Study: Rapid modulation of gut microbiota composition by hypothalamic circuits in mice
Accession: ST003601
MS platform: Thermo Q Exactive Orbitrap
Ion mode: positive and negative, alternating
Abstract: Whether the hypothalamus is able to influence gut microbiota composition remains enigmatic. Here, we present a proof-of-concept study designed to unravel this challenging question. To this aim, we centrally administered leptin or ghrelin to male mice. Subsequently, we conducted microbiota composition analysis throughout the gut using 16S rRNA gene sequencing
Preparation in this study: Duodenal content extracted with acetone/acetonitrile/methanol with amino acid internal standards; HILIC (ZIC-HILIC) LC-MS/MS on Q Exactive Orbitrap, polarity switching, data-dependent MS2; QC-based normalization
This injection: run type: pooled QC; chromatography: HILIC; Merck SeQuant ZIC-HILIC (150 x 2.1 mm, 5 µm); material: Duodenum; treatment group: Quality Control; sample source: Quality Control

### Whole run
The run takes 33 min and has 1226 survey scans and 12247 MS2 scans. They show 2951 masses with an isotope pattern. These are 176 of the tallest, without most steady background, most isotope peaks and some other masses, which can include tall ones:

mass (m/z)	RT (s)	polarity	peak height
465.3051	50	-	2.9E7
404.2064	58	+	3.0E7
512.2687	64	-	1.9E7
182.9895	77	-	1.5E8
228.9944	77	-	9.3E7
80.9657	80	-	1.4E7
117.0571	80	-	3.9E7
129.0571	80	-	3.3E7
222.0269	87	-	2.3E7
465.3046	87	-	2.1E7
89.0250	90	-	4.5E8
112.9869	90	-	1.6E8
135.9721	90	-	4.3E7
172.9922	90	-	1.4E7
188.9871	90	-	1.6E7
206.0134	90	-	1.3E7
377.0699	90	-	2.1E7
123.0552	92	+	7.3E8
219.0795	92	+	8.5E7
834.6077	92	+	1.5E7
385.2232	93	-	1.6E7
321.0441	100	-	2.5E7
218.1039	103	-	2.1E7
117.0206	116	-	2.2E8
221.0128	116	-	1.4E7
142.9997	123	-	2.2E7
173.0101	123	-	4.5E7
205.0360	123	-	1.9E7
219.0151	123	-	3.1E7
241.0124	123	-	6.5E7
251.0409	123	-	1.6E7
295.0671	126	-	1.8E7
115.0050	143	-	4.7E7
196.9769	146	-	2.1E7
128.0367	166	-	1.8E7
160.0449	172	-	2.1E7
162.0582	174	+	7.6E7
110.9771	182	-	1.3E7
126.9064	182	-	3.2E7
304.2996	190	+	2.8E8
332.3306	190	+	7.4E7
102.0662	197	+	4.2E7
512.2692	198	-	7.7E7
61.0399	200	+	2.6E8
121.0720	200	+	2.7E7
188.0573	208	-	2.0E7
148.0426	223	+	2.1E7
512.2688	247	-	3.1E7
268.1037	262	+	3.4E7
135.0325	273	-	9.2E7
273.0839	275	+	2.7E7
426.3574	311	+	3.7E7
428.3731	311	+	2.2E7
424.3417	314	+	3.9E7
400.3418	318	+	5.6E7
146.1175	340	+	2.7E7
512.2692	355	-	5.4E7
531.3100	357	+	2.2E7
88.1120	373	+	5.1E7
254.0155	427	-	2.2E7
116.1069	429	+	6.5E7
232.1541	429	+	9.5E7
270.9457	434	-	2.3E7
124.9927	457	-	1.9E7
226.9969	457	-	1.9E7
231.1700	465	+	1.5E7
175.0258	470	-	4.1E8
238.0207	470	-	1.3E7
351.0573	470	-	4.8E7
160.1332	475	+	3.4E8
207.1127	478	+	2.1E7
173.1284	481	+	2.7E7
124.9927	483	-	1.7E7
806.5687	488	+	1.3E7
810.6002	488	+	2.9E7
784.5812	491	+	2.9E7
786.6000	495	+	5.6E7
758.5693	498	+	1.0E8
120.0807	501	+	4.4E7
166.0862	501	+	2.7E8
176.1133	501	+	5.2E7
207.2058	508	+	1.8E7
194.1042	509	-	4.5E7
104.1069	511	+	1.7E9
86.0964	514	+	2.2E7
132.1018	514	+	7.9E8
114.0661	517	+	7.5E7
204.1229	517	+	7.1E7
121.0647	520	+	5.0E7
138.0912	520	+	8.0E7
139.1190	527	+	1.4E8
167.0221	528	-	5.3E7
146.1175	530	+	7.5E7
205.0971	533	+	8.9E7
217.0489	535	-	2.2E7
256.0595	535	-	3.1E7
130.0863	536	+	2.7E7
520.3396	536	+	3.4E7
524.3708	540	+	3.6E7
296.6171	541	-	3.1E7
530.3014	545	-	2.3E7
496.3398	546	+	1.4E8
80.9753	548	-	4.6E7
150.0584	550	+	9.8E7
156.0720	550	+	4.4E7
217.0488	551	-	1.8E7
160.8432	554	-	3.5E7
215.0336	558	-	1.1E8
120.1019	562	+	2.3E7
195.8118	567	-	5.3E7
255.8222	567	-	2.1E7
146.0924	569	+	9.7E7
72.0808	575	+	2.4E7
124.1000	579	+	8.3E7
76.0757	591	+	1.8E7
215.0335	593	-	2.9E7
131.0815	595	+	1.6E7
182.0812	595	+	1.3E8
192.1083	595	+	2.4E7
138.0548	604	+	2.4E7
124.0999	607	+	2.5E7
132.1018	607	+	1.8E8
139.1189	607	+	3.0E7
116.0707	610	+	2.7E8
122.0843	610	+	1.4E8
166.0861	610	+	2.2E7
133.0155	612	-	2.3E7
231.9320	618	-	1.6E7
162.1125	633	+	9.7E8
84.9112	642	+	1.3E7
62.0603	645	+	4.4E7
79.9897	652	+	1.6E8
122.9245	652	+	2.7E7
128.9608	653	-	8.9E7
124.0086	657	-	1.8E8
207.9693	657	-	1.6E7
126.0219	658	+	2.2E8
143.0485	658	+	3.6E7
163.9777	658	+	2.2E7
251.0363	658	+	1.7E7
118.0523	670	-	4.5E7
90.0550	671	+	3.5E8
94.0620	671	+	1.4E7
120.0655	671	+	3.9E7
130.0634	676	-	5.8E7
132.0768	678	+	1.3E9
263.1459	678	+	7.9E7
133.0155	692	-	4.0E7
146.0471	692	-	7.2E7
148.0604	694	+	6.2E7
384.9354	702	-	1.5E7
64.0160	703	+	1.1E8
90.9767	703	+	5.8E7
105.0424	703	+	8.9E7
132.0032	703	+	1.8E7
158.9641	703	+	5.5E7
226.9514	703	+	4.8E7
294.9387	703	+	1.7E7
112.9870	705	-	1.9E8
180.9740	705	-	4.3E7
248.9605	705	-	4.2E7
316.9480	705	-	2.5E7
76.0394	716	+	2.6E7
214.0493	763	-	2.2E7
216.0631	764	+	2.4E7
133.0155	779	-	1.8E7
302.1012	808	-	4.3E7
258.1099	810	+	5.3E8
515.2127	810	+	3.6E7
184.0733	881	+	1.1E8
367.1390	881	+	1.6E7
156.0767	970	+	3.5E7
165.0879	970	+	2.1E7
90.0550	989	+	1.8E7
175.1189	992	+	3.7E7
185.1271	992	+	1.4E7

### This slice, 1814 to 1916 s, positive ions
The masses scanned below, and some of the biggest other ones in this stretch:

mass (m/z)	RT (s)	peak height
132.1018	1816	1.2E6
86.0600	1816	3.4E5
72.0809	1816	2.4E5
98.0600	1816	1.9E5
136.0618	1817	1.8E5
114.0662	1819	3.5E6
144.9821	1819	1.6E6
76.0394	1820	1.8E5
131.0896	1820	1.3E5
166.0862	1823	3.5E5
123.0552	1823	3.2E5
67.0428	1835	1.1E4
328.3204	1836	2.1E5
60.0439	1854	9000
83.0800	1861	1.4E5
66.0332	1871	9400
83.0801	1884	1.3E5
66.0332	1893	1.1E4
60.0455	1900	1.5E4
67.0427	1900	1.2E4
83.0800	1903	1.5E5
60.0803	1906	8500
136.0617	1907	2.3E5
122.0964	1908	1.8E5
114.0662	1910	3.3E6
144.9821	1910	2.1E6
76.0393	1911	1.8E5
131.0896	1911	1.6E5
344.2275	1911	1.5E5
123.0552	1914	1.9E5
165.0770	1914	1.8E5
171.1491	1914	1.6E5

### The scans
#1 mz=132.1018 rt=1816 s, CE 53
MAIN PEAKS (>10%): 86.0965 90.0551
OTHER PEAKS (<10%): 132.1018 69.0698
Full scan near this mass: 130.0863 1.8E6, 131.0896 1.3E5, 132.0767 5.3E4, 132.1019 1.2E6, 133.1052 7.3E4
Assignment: [M+H]+ of C6H13NO2; a weak lead is Leucine, CC(C)CC(N)C(=O)O or something close to it. (p = 0.55). Class: Carboxylic acids and derivatives.
Peaks:
m/z 69.0698 C5H9+ loss of CH5NO2
m/z 86.0965 C5H12N+ loss of CH2O2
m/z 90.0551 C3H8NO2+ loss of C3H6
m/z 132.1018 precursor

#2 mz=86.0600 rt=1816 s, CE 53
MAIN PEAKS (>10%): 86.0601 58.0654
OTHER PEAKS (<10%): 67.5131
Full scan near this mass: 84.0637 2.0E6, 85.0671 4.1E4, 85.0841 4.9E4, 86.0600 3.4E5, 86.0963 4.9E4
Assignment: Likely formula C4H7NO ([M+H]+, ion C4H8NO+). This scan alone may not settle the call. (p = 0.80).
Peaks:
m/z 58.0654 C3H8N+ loss of CO
m/z 86.0601 precursor
Ranked candidates for C4H7NO [M+H]+:
2-Pyrrolidinone, OC1=NCCC1 0.11
1-(aziridin-1-yl)ethanone, CC(=O)N1CC1 0.05
Methacrylamide, C=C(C)C(N)=O 0.04
not listed 0.80

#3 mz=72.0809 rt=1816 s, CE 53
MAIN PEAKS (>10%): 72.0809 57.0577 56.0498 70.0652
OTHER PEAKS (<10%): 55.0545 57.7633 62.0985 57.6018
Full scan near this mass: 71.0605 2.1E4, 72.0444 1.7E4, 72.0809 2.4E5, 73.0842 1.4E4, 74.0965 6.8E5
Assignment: Composition C4H10N+; not identified further. (p = 1.00).
Peaks:
m/z 55.0545 C4H7+ loss of NH3
m/z 56.0498 C3H6N+ loss of CH4
m/z 72.0809 precursor

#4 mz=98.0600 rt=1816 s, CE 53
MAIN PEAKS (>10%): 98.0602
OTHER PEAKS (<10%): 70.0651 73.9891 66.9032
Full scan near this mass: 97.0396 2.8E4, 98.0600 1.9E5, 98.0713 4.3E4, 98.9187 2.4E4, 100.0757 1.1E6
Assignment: Composition C5H8NO+; not identified further.

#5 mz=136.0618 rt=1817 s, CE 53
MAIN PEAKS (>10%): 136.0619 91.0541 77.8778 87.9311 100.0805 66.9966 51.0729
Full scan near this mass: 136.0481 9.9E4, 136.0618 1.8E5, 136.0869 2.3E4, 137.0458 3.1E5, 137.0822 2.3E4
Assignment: Composition C5H6N5+; not identified further. This scan alone may not settle the call.

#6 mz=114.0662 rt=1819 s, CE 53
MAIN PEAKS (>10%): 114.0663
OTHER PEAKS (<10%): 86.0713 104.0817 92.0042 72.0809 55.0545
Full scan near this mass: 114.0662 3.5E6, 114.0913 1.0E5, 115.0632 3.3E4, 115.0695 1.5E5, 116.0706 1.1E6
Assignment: Likely formula C4H7N3O ([M+H]+, ion C4H8N3O+).

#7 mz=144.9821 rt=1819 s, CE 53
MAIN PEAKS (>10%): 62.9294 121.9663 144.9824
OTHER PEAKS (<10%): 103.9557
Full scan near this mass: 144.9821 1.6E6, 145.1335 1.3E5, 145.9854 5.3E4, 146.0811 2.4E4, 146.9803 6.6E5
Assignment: Likely inorganic or metal-containing ion. (p = 0.80)

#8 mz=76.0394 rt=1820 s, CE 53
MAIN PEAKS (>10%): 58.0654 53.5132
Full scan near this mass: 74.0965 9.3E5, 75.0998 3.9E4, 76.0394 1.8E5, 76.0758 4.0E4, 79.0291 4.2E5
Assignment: Best ion formula, uncertain: C2H6NO2+. This scan alone may not settle the call. Some main peaks are unassigned, so the spectrum may be mixed.

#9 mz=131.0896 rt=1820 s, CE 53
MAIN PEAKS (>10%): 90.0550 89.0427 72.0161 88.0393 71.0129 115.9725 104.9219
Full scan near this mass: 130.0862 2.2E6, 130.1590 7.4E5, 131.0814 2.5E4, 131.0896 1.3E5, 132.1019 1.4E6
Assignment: Likely formula C6H11NO2 ([M+H]+, ion C6H12NO2+). What was isolated is the M+1 isotope of that ion. (p = 0.89)

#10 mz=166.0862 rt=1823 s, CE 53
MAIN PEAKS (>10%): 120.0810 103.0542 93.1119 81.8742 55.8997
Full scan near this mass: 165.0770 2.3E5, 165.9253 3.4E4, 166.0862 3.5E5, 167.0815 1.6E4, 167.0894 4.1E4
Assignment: Likely formula C9H11NO2 ([M+H]+, ion C9H12NO2+). (p = 0.90).
Peaks:
m/z 103.0542 C8H7+ loss of CH5NO2
m/z 120.0810 C8H10N+ loss of CH2O2
Ranked candidates for C9H11NO2 [M+H]+:
Phenylalanine, NC(Cc1ccccc1)C(=O)O 0.41
Atrolactamide, CC(O)(C(N)=O)c1ccccc1 0.04
not listed 0.55

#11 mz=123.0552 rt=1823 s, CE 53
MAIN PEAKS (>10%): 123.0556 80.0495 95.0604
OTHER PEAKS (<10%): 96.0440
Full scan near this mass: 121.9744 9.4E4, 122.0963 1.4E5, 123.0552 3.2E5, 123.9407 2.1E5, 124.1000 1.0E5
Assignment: [M+H]+ of C6H6N2O, probably Nicotinamide, NC(=O)c1cccnc1. (p = 0.88). Class: Pyridines and derivatives.
Peaks:
m/z 80.0495 C5H6N+ loss of HNCO
m/z 95.0604 C5H7N2+ loss of CO
m/z 96.0440 C5H6NO+ loss of HCN
m/z 123.0556 precursor
Ranked candidates for C6H6N2O [M+H]+:
Nicotinamide, NC(=O)c1cccnc1 0.88
Isonicotinamide, NC(=O)c1ccncc1 0.04
not listed 0.08

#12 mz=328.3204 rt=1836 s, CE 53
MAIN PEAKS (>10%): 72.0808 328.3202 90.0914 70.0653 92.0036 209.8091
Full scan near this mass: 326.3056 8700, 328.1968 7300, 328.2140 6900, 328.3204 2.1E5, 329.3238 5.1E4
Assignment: Likely formula C20H41NO2 ([M+H]+, ion C20H42NO2+). (p = 0.84).
Peaks:
m/z 70.0653 C4H8N+
m/z 72.0808 C4H10N+
m/z 90.0914 C4H12NO+
m/z 328.3202 precursor
Ranked candidates for C20H41NO2 [M+H]+:
1-(dimethylamino)ethyl hexadecanoate, CCCCCCCCCCCCCCCC(=O)OC(C)N(C)C 0.12
2-(dimethylamino)ethyl hexadecanoate, CCCCCCCCCCCCCCCC(=O)OCCN(C)C 0.07
not listed 0.81

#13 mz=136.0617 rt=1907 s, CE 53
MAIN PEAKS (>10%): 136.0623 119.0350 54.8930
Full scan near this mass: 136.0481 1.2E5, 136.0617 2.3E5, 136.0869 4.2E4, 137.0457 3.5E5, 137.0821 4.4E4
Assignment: Composition C5H6N5+; not identified further. (p = 0.98). Class: Imidazopyrimidines. This scan alone may not settle the call.
Peaks:
m/z 119.0350 C5H3N4+ loss of NH3
m/z 136.0623 precursor

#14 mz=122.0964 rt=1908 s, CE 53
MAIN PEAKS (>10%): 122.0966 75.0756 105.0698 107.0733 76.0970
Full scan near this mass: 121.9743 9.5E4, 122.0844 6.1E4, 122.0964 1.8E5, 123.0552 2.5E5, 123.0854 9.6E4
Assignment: Likely formula C8H11N ([M+H]+, ion C8H12N+). The spectrum may be mixed.

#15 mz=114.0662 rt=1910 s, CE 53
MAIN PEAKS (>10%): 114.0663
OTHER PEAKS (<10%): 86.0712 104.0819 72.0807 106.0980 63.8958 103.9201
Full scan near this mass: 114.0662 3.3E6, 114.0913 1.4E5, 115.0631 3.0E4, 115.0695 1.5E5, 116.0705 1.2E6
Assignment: Composition C4H8N3O+; not identified further. This scan alone may not settle the call.

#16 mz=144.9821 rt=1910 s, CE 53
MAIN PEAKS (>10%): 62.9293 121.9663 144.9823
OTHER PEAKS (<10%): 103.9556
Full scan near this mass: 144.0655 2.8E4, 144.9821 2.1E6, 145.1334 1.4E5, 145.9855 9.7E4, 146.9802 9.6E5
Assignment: Likely inorganic or metal-containing ion. (p = 0.80)

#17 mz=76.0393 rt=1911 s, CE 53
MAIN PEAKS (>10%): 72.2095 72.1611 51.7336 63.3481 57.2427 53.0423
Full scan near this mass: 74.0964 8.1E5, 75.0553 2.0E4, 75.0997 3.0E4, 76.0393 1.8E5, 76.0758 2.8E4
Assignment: Best ion formula, uncertain: C2H6NO2+. This scan alone may not settle the call. Some main peaks are unassigned, so the spectrum may be mixed.

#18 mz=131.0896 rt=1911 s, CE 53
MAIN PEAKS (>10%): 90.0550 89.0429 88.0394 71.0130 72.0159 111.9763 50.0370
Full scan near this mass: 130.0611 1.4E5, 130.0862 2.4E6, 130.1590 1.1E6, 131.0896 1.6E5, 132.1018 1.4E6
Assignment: Likely formula C6H11NO2 ([M+H]+, ion C6H12NO2+). What was isolated is the M+1 isotope of that ion. (p = 0.89)

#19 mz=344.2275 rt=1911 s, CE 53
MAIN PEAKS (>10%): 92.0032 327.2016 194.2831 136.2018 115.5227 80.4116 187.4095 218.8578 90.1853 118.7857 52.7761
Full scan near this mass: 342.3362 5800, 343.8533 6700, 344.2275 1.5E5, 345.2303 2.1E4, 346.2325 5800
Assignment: Composition C14H34NO8+; not identified further. This scan alone may not settle the call. Some main peaks are unassigned, so the spectrum may be mixed.

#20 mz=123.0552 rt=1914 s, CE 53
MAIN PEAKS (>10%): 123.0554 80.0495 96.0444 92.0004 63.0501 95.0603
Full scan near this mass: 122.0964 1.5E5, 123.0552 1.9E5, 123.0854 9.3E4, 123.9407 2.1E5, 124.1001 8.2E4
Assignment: [M+H]+ of C6H6N2O; a weak lead is Nicotinamide, NC(=O)c1cccnc1 or something close to it. (p = 0.52). Class: Pyridines and derivatives.
Peaks:
m/z 80.0495 C5H6N+ loss of HNCO
m/z 95.0603 C5H7N2+ loss of CO
m/z 96.0444 C5H6NO+ loss of HCN
m/z 123.0554 precursor
Ranked candidates for C6H6N2O [M+H]+:
Nicotinamide, NC(=O)c1cccnc1 0.48
Isonicotinamide, NC(=O)c1ccncc1 0.13
not listed 0.39

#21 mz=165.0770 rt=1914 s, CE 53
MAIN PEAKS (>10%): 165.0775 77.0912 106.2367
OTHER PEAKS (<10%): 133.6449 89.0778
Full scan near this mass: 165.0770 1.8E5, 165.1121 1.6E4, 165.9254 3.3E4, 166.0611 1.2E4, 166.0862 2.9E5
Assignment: Composition C7H9N4O+; not identified further. This scan alone may not settle the call.

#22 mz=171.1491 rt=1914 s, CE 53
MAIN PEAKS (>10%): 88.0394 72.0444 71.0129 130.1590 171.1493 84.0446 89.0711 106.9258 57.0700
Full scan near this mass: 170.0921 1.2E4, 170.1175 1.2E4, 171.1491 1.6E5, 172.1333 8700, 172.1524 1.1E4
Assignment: Composition C9H19N2O+; not identified further. This scan alone may not settle the call. Some main peaks are unassigned, so the spectrum may be mixed.

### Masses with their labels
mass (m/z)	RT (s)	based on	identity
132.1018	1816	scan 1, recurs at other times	tentatively Leucine or an isomer, C6H13NO2 [M+H]+ (perhaps background, or a peak's tail)
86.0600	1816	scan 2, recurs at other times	probably C4H7NO [M+H]+ (perhaps background, or a peak's tail)
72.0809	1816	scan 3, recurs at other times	C4H10N+ (perhaps background, or a peak's tail)
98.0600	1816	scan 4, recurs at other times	probably C5H8NO+ (perhaps background, or a peak's tail)
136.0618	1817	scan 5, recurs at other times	probably C5H6N5+ (perhaps background, or a peak's tail)
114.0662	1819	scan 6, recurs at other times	probably C4H7N3O [M+H]+ (perhaps background, or a peak's tail)
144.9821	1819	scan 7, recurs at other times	probably an inorganic or metal-containing ion (perhaps background, or a peak's tail)
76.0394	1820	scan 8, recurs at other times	tentatively C2H6NO2+ (the spectrum may be mixed) (perhaps background, or a peak's tail)
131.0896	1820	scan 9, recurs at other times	perhaps an isotope peak of C6H12NO2+ (perhaps background, or a peak's tail)
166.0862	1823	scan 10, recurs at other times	probably C9H11NO2 [M+H]+ (perhaps background, or a peak's tail)
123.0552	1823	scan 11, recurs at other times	likely Nicotinamide, C6H6N2O [M+H]+ (perhaps background, or a peak's tail)
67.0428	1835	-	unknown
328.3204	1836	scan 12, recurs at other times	probably C20H41NO2 [M+H]+ (perhaps background, or a peak's tail)
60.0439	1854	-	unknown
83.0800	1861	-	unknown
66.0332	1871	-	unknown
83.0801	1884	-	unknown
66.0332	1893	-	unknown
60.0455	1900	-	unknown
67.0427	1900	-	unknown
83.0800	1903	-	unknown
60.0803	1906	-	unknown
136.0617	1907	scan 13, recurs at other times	probably C5H6N5+ (perhaps background, or a peak's tail)
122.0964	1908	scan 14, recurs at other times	probably C8H11N [M+H]+ (the spectrum may be mixed) (perhaps background, or a peak's tail)
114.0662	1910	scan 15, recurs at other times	probably C4H8N3O+ (perhaps background, or a peak's tail)
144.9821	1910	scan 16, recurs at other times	probably an inorganic or metal-containing ion (perhaps background, or a peak's tail)
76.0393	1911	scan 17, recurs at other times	tentatively C2H6NO2+ (the spectrum may be mixed) (perhaps background, or a peak's tail)
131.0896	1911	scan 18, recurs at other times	perhaps an isotope peak of C6H12NO2+ (perhaps background, or a peak's tail)
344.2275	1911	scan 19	probably C14H34NO8+ (the spectrum may be mixed)
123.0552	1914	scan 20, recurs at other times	tentatively Nicotinamide or an isomer, C6H6N2O [M+H]+ (perhaps background, or a peak's tail)
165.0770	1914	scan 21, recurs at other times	probably C7H9N4O+ (perhaps background, or a peak's tail)
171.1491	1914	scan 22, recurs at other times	probably C9H19N2O+ (the spectrum may be mixed) (perhaps background, or a peak's tail)